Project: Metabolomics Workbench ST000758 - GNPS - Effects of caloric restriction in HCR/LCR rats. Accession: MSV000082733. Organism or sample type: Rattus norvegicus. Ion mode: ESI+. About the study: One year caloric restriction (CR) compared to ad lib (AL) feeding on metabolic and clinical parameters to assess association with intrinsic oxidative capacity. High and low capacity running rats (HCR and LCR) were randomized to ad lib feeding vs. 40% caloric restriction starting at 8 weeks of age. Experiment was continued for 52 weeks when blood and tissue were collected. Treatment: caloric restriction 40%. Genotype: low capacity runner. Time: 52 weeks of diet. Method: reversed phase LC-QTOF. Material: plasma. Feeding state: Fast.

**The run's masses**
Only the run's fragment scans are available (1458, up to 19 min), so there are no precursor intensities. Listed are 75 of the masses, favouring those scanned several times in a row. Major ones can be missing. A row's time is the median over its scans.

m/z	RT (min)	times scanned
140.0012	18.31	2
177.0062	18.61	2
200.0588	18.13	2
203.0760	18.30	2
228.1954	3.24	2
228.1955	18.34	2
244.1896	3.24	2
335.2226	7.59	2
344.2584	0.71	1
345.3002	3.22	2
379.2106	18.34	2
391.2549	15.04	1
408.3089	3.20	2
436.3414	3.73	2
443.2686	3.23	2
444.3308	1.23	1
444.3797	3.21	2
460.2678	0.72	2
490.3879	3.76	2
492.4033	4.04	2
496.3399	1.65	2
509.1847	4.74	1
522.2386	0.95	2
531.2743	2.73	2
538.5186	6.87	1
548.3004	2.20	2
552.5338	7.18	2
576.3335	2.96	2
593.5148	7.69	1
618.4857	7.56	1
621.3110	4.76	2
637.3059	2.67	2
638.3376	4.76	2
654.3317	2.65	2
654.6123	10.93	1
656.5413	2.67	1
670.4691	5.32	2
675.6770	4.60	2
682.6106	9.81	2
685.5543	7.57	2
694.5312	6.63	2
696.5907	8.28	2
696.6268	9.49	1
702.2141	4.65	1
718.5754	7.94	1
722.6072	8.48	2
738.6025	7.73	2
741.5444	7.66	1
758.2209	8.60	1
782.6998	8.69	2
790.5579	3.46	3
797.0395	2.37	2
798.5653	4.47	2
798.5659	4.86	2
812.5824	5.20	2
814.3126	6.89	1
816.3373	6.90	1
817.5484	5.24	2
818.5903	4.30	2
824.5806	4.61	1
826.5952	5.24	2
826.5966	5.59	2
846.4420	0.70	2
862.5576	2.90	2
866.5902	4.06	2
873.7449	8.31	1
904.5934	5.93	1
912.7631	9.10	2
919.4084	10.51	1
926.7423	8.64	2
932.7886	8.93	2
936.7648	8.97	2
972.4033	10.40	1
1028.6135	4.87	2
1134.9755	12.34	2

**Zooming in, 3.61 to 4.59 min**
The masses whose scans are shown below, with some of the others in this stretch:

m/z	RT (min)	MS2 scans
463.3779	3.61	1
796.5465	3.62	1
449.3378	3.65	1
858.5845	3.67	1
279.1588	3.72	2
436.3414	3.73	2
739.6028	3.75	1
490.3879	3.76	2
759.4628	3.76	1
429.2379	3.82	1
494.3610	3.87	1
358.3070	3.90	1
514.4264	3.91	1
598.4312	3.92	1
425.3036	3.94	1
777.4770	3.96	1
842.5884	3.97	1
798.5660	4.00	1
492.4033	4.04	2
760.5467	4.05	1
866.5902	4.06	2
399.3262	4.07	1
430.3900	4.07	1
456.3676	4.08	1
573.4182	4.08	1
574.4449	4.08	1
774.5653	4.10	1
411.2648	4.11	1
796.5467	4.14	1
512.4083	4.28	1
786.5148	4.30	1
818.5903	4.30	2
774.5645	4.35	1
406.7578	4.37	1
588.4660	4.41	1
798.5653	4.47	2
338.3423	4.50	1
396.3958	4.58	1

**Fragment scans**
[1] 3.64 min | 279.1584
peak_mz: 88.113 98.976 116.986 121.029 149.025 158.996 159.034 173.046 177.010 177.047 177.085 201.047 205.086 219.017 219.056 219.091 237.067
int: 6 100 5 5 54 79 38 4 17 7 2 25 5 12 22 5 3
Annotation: Reads as calcium adduct ion (CaC10H27N2O4+).

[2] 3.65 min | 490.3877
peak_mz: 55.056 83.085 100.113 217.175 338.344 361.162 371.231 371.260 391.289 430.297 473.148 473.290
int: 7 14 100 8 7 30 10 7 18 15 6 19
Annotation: C30H52NO4+; most likely C30H51NO4 as [M+H]+. No structure assigned. This scan alone may not settle the call.
Assigned peaks:
  83.085 C6H11+
  100.113 C6H14N+
  338.344 C22H44NO+

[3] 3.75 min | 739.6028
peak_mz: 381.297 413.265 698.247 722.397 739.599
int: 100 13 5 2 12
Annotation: Ion formula C42H84NaO8+; adduct and structure open.
Assigned peaks:
  381.297 C21H42NaO4+
  739.599 C42H84NaO8+ precursor

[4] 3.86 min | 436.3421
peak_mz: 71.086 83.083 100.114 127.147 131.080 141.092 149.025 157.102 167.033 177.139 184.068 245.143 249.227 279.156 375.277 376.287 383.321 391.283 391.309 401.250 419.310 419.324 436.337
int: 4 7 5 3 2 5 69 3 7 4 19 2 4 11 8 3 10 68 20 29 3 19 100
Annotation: Low-mass fragments fit 141.092 C8H13O2+, 71.086 C5H11+.

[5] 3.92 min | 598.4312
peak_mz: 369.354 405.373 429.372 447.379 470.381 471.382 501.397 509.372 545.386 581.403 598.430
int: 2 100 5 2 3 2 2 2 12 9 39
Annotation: C33H60NO8+; most likely C33H56O8 as [M+NH4]+. No structure assigned.
Assigned peaks:
  405.373 C27H49O2+
  429.372 C29H49O2+
  545.386 C33H53O6+ (2 H2O + NH3 lost)
  581.403 C33H57O8+ (NH3 lost)
  598.430 C33H60NO8+ precursor
Possible structures for C33H56O8 [M+NH4]+ (probability):
  0.21 CCCCCCCCCCCCCCCCCCCCCc1cc(O)cc(OC2OC(C(=O)O)C(O)C(O)C2O)c1 (in silico)
  0.79 something else

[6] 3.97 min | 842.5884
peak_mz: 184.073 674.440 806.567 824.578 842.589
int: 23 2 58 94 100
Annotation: Tentatively the lipid PC 38:4;O2 (C46H84NO10P, [M+H]+). This ion alone may not settle the call.
Assigned peaks:
  184.073 C5H15NO4P+
  806.567 C46H81NO8P+ (2 H2O lost)
  824.578 C46H83NO9P+ (H2O lost)
  842.589 C46H85NO10P+ precursor

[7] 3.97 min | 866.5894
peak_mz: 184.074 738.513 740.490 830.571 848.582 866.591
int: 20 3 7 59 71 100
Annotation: Tentatively the lipid PC 40:6;O2 (C48H84NO10P, [M+H]+).
Assigned peaks:
  184.074 C5H15NO4P+
  740.490 C40H71NO9P+
  830.571 C48H81NO8P+ (2 H2O lost)
  848.582 C48H83NO9P+ (H2O lost)
  866.591 C48H85NO10P+ precursor

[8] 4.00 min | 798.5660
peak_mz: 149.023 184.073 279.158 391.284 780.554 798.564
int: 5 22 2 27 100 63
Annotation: C44H81NO9P+; most likely C44H80NO9P as [M+H]+. No structure assigned. Class: Glycerophospholipids.
Assigned peaks:
  149.023 C8H5O3+
  184.073 C5H15NO4P+
  391.284 C24H39O4+
  780.554 C44H79NO8P+ (H2O lost)
  798.564 C44H81NO9P+ precursor

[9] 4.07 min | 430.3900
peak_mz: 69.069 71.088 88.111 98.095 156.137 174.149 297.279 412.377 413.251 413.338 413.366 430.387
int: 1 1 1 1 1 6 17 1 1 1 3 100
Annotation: Ion formula C25H52NO4+; adduct and structure open. Class: Fatty Acyls.
Assigned peaks:
  174.149 C9H20NO2+
  297.279 C19H37O2+
  412.377 C25H50NO3+ (H2O lost)
  430.387 C25H52NO4+ precursor

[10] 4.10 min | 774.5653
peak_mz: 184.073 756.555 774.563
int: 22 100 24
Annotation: Probably PC 34:2;O, C42H80NO9P, as [M+H]+.
Assigned peaks:
  184.073 C5H15NO4P+
  756.555 C42H79NO8P+ (H2O lost)
  774.563 C42H81NO9P+ precursor

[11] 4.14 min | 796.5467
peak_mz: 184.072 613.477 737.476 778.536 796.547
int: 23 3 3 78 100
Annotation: Comes out with scan 10, and together they fit one molecule, C42H80NO9P, as [M+H]+ there and [M+Na]+ here. Going by this scan only: C44H79NO9P+; most likely C44H78NO9P as [M+H]+. No structure assigned.
Assigned peaks:
  184.072 C5H15NO4P+
  613.477 C39H66O3P+
  778.536 C44H77NO8P+ (H2O lost)
  796.547 C44H79NO9P+ precursor

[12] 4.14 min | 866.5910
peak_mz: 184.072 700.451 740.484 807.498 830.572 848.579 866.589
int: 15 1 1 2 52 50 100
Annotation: Tentatively the lipid PC 40:6;O2 (C48H84NO10P, [M+H]+).
Assigned peaks:
  830.572 C48H81NO8P+ (2 H2O lost)
  848.579 C48H83NO9P+ (H2O lost)
  866.589 C48H85NO10P+ precursor

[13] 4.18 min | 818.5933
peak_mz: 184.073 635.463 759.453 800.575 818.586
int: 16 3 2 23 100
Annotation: Tentative composition C44H85NO10P+. This scan alone may not settle the call.

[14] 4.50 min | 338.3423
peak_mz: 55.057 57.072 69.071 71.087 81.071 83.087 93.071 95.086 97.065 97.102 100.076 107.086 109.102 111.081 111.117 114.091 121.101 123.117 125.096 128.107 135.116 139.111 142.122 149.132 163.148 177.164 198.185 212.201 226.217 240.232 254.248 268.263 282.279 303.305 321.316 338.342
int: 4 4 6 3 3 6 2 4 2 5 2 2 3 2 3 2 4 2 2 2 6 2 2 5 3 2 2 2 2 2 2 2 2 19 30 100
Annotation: Ion formula C22H44NO+; adduct and structure open. Class: Fatty Acyls.
Assigned peaks:
  81.071 C6H9+
  93.071 C7H9+
  95.086 C7H11+
  97.065 C6H9O+
  97.102 C7H13+
  100.076 C5H10NO+
  107.086 C8H11+
  109.102 C8H13+
  111.081 C7H11O+
  111.117 C8H15+
  114.091 C6H12NO+
  121.101 C9H13+
  123.117 C9H15+
  125.096 C8H13O+
  128.107 C7H14NO+
  135.116 C10H15+
  139.111 C9H15O+
  142.122 C8H16NO+
  149.132 C11H17+
  163.148 C12H19+
  177.164 C13H21+
  198.185 C12H24NO+
  212.201 C13H26NO+
  226.217 C14H28NO+
  240.232 C15H30NO+ (C7H14 lost)
  254.248 C16H32NO+ (C6H12 lost)
  268.263 C17H34NO+ (C5H10 lost)
  282.279 C18H36NO+ (C4H8 lost)
  303.305 C22H39+ (H2O + NH3 lost)
  321.316 C22H41O+ (NH3 lost)
  338.342 C22H44NO+ precursor

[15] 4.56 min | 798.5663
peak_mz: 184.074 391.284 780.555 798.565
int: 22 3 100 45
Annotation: C44H81NO9P+; most likely C44H80NO9P as [M+H]+. No structure assigned. Class: Glycerophospholipids.
Assigned peaks:
  184.074 C5H15NO4P+
  780.555 C44H79NO8P+ (H2O lost)
  798.565 C44H81NO9P+ precursor

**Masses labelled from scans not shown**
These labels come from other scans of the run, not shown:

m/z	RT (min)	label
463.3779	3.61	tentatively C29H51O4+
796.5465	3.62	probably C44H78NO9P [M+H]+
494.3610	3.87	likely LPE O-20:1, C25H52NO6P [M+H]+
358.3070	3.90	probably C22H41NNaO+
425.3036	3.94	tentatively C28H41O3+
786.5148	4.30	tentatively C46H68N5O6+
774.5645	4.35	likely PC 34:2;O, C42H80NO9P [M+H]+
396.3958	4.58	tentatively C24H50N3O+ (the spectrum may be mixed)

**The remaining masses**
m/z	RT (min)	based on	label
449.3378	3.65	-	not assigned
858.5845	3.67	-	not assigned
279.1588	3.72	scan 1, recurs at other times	probably a calcium adduct ion (perhaps background, or a peak's tail)
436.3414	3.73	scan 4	not assigned
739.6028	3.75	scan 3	C42H84NaO8+
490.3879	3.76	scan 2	probably C30H51NO4 [M+H]+
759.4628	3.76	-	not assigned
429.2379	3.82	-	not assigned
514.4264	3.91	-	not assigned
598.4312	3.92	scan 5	probably C33H56O8 [M+NH4]+
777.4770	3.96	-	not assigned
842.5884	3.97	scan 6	tentatively PC 38:4;O2, C46H84NO10P [M+H]+
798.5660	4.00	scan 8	probably C44H80NO9P [M+H]+
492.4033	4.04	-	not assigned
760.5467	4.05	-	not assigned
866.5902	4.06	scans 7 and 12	tentatively PC 40:6;O2, C48H84NO10P [M+H]+
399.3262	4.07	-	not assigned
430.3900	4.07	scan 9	C25H52NO4+
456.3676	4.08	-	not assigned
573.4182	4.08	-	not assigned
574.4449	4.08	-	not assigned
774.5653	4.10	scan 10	likely PC 34:2;O, C42H80NO9P [M+H]+
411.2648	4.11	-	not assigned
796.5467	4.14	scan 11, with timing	probably C44H78NO9P [M+H]+, though it may just be [M+Na]+ of the molecule that gives 774.5653 (likely PC 34:2;O)
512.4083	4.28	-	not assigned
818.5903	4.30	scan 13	tentatively C44H85NO10P+
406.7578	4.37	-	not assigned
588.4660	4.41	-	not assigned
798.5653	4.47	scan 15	probably C44H80NO9P [M+H]+
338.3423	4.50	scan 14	C22H44NO+